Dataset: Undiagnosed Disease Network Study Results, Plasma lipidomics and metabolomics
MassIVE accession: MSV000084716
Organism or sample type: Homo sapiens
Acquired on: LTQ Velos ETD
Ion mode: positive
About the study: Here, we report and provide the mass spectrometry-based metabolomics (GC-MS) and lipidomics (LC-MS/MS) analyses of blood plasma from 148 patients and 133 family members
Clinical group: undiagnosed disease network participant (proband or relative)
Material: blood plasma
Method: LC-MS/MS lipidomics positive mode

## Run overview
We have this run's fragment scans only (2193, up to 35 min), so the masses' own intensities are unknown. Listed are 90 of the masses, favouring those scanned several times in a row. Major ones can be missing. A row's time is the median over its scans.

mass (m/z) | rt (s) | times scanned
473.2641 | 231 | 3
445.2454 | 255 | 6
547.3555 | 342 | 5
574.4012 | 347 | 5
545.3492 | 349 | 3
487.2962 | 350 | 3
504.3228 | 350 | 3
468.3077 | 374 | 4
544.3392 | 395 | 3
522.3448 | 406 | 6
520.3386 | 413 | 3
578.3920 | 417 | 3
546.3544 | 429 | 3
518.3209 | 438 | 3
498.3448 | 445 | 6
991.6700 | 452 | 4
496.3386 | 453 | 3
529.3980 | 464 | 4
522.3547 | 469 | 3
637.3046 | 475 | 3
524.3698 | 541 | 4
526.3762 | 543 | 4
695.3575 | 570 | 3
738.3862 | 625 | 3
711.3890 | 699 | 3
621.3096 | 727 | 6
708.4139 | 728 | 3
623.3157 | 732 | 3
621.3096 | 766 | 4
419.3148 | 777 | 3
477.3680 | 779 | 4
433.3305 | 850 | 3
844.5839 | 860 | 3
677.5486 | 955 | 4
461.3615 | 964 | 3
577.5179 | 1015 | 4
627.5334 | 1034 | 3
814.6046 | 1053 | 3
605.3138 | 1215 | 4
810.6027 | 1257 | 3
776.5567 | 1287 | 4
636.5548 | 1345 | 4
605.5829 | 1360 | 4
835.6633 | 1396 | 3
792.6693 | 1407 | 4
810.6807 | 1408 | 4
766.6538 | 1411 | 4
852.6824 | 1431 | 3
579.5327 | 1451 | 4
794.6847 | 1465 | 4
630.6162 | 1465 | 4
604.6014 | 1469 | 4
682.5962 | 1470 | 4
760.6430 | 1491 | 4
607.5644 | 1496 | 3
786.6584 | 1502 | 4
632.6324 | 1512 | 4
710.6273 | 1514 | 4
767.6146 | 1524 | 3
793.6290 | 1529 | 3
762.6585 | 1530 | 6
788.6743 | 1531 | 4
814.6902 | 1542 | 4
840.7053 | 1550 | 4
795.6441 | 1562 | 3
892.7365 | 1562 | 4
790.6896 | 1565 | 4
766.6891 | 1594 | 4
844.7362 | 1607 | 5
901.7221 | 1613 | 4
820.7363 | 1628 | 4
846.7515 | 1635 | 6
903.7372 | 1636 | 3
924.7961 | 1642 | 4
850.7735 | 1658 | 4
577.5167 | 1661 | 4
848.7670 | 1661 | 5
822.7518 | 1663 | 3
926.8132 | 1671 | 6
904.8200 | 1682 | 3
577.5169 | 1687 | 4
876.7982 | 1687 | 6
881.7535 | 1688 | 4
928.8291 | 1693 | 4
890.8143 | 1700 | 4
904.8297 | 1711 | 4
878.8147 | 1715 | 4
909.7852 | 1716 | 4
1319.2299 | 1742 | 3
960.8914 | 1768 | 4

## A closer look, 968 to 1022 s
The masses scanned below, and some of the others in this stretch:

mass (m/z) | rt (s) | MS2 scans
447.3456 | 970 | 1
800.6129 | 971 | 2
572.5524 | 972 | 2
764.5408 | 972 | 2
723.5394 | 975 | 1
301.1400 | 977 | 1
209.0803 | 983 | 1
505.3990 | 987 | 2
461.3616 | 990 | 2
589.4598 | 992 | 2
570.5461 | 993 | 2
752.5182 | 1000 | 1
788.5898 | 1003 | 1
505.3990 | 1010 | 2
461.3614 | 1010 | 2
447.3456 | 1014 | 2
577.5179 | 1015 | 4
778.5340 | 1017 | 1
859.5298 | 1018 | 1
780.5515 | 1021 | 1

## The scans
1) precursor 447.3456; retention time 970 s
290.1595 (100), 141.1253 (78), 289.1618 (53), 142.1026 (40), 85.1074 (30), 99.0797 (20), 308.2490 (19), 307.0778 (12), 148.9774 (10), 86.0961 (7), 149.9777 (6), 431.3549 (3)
Tentative composition C28H47O4+. Much of the strong signal is not assigned to this ion.

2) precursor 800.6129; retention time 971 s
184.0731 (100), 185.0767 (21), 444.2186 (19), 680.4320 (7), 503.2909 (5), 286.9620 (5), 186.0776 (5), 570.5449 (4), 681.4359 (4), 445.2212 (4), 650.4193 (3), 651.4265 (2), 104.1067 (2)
Level 4: C45H87NO8P+.
Peaks: 570.5449 = C35H72NO4+; 184.0731 = C5H15NO4P+

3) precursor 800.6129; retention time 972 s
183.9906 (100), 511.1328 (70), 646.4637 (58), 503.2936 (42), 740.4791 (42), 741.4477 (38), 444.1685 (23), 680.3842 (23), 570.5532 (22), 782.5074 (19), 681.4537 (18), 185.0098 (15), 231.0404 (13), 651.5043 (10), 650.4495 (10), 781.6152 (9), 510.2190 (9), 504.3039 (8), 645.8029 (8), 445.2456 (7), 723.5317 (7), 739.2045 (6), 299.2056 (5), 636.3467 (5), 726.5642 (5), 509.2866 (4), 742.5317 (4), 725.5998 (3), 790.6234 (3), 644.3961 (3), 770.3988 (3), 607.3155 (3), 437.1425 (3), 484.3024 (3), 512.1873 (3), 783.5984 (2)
Tentative composition C45H87NO8P+. Much of the strong signal is not assigned to this ion.

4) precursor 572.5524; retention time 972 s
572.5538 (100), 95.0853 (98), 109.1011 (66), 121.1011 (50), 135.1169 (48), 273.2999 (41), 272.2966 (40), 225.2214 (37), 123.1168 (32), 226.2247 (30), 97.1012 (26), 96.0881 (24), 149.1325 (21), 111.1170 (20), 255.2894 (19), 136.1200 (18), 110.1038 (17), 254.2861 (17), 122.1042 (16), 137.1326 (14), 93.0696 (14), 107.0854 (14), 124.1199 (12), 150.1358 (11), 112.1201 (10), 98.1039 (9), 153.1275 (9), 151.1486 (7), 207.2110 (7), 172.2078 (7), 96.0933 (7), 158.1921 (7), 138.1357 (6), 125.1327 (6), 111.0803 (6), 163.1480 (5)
Fragments with one fitting formula: 163.1480 C12H19+, 153.1275 C10H17O+, 151.1486 C11H19+, 149.1325 C11H17+, 137.1326 C10H17+, 135.1169 C10H15+, 125.1327 C9H17+, 123.1168 C9H15+, 121.1011 C9H13+, 111.1170 C8H15+, 111.0803 C7H11O+, 109.1011 C8H13+, 107.0854 C8H11+, 97.1012 C7H13+, 95.0853 C7H11+, 93.0696 C7H9+.

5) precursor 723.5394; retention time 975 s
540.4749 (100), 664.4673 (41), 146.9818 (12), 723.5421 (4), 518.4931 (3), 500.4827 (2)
Tentatively the lipid SM 34:2;O2 (C39H77N2O6P, [M+Na]+). Confidence 0.55.
Peaks: 723.5421 = C39H77N2NaO6P+ (precursor); 664.4673 = C36H68NNaO6P+; 146.9818 = C2H5NaO4P+

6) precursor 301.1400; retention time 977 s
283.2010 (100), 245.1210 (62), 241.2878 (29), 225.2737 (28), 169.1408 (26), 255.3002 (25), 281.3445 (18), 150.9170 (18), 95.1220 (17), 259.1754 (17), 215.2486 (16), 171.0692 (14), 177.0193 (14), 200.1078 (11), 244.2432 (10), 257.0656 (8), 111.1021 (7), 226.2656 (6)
The ion is C16H22NaO4+. Another ion of the same compound would help confirm this.

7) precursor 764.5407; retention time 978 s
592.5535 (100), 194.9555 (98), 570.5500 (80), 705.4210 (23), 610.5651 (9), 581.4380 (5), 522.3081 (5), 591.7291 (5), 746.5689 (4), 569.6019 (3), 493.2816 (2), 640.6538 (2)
Tentative composition C40H79NO10P+. A better scan would help confirm this. Confidence 0.71.
Peaks: 581.4380 = C34H61O7+; 194.9555 = C3H2NO7P+•

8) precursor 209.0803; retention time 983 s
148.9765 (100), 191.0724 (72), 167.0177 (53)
Ion C11H13O4+, likely [M+H]+ of C11H12O4; structure open. Much of the strong signal is not assigned to this ion.

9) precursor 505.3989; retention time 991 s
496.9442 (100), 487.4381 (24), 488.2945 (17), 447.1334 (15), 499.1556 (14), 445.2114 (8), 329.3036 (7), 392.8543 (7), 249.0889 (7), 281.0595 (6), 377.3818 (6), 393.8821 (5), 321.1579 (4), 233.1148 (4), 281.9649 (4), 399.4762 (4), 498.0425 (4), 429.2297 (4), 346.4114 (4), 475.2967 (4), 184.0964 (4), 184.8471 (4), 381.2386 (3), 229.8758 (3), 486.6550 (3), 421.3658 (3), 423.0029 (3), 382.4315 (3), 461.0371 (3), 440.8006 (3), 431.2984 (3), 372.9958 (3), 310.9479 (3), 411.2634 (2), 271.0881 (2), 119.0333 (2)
Tentative composition C30H53N2O4+. A better scan would help confirm this. Much of the strong signal is not assigned to this ion.

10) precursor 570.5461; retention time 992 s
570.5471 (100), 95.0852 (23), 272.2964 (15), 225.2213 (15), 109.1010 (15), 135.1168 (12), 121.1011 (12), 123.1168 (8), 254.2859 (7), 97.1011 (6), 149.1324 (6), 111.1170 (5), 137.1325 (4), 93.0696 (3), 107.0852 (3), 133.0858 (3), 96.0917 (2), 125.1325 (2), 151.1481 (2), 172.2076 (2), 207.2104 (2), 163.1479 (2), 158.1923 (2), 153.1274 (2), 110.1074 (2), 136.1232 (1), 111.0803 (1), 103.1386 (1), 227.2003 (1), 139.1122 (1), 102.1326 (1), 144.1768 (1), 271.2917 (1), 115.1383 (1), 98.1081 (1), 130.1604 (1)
Fragments with one fitting formula: 163.1479 C12H19+, 153.1274 C10H17O+, 151.1481 C11H19+, 149.1324 C11H17+, 137.1325 C10H17+, 135.1168 C10H15+, 133.0858 C6H13O3+, 125.1325 C9H17+, 123.1168 C9H15+, 121.1011 C9H13+, 111.1170 C8H15+, 109.1010 C8H13+, 107.0852 C8H11+, 97.1011 C7H13+, 95.0852 C7H11+, 93.0696 C7H9+.

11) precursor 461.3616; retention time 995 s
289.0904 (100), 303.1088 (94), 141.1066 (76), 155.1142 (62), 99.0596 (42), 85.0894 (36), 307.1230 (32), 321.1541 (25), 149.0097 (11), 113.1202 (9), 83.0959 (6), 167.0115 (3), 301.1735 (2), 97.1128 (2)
Tentative composition C29H49O4+. A better scan would help confirm this. Much of the strong signal is not assigned to this ion.

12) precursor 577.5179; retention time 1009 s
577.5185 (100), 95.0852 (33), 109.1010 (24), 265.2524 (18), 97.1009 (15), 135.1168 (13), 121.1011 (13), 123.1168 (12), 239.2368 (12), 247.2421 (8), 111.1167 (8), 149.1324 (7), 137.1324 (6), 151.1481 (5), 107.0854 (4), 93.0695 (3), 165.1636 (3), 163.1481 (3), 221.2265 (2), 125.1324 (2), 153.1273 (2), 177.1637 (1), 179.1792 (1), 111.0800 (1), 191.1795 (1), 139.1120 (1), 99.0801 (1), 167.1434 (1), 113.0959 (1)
The ion is C37H69O4+. Confidence 1.00. Class: Glycerolipids.
Peaks: 577.5185 = C37H69O4+ (precursor); 265.2524 = C18H33O+; 247.2421 = C18H31+; 239.2368 = C16H31O+; 221.2265 = C16H29+; 165.1636 = C12H21+; 163.1481 = C12H19+; 153.1273 = C10H17O+; 151.1481 = C11H19+; 149.1324 = C11H17+; 137.1324 = C10H17+; 135.1168 = C10H15+; 125.1324 = C9H17+; 123.1168 = C9H15+; 121.1011 = C9H13+; 111.1167 = C8H15+; 109.1010 = C8H13+; 107.0854 = C8H11+; 97.1009 = C7H13+; 95.0852 = C7H11+; 93.0695 = C7H9+

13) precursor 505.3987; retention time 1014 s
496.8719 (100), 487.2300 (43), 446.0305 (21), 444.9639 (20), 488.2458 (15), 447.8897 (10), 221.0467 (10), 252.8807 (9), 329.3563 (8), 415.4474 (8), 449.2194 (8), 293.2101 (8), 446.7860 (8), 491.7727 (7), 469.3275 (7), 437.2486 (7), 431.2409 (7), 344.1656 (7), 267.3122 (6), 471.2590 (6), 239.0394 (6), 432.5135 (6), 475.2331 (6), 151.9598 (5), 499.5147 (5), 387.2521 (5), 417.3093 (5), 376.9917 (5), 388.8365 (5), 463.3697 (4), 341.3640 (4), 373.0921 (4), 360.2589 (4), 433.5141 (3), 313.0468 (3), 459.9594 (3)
Tentative composition C30H53N2O4+. A better scan would help confirm this. Much of the strong signal is not assigned to this ion.

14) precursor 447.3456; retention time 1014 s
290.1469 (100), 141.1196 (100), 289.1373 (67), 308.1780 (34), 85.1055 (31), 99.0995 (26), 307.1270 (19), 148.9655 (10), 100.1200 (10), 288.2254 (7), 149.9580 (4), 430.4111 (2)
Tentative composition C28H47O4+. A better scan would help confirm this. Much of the strong signal is not assigned to this ion.

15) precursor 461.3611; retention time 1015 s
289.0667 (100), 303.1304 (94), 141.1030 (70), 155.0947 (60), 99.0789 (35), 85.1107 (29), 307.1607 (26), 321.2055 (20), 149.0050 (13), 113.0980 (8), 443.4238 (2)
Tentative composition C29H49O4+. A better scan would help confirm this. Much of the strong signal is not assigned to this ion.

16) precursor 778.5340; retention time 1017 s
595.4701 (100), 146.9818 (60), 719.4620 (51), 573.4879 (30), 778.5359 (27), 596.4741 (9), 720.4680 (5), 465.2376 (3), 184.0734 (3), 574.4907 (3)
Tentative composition C42H78NNaO8P+. Confidence 0.51. Class: Glycerophospholipids.
Peaks: 778.5359 = C42H78NNaO8P+ (precursor); 719.4620 = C39H69NaO8P+; 573.4879 = C37H65O4+; 146.9818 = C2H5NaO4P+

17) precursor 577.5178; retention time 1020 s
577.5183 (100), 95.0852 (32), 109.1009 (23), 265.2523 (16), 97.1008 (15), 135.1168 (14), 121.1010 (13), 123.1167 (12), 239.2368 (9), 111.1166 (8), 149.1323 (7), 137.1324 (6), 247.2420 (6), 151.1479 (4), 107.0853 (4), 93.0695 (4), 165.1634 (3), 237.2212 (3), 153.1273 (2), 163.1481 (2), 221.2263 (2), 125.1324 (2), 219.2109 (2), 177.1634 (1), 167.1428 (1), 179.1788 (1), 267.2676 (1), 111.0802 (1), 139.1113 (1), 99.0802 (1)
The ion is C37H69O4+. Confidence 1.00. Class: Glycerolipids.
Peaks: 577.5183 = C37H69O4+ (precursor); 265.2523 = C18H33O+; 247.2420 = C18H31+; 239.2368 = C16H31O+; 237.2212 = C16H29O+; 221.2263 = C16H29+; 219.2109 = C16H27+; 165.1634 = C12H21+; 163.1481 = C12H19+; 153.1273 = C10H17O+; 151.1479 = C11H19+; 149.1323 = C11H17+; 137.1324 = C10H17+; 135.1168 = C10H15+; 125.1324 = C9H17+; 123.1167 = C9H15+; 121.1010 = C9H13+; 111.1166 = C8H15+; 109.1009 = C8H13+; 107.0853 = C8H11+; 97.1008 = C7H13+; 95.0852 = C7H11+; 93.0695 = C7H9+

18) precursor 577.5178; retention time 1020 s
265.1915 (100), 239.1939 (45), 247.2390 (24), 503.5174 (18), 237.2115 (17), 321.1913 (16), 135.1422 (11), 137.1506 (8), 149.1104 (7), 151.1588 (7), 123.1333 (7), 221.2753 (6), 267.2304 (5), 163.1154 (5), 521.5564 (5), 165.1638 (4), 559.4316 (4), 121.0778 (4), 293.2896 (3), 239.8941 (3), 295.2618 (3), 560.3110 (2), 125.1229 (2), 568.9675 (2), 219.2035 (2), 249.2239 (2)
The ion is C37H69O4+. A better scan would help confirm this.

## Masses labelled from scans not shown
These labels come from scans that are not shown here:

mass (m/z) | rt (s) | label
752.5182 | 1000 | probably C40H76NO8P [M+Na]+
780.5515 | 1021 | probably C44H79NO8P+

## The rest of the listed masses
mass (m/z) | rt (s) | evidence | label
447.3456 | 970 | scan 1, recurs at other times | tentatively C28H47O4+ (the spectrum may be mixed) (perhaps background, or a peak's tail)
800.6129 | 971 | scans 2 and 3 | C45H87NO8P+
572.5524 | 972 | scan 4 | unlabelled
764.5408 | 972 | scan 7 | tentatively C40H79NO10P+
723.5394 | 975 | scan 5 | tentatively SM 34:2;O2, C39H77N2O6P [M+Na]+
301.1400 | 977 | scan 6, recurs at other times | probably C16H22NaO4+ (perhaps background, or a peak's tail)
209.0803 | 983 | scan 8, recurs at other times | probably C11H12O4 [M+H]+ (the spectrum may be mixed) (perhaps background, or a peak's tail)
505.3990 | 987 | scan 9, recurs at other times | tentatively C30H53N2O4+ (the spectrum may be mixed) (perhaps background, or a peak's tail)
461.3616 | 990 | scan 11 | tentatively C29H49O4+ (the spectrum may be mixed)
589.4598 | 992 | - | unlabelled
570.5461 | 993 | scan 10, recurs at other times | unlabelled (perhaps background, or a peak's tail)
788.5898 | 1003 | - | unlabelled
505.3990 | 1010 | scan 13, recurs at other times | tentatively C30H53N2O4+ (the spectrum may be mixed) (perhaps background, or a peak's tail)
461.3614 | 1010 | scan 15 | tentatively C29H49O4+ (the spectrum may be mixed)
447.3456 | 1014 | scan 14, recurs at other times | tentatively C28H47O4+ (the spectrum may be mixed) (perhaps background, or a peak's tail)
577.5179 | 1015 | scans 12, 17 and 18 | C37H69O4+
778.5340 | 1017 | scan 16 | tentatively C42H78NNaO8P+
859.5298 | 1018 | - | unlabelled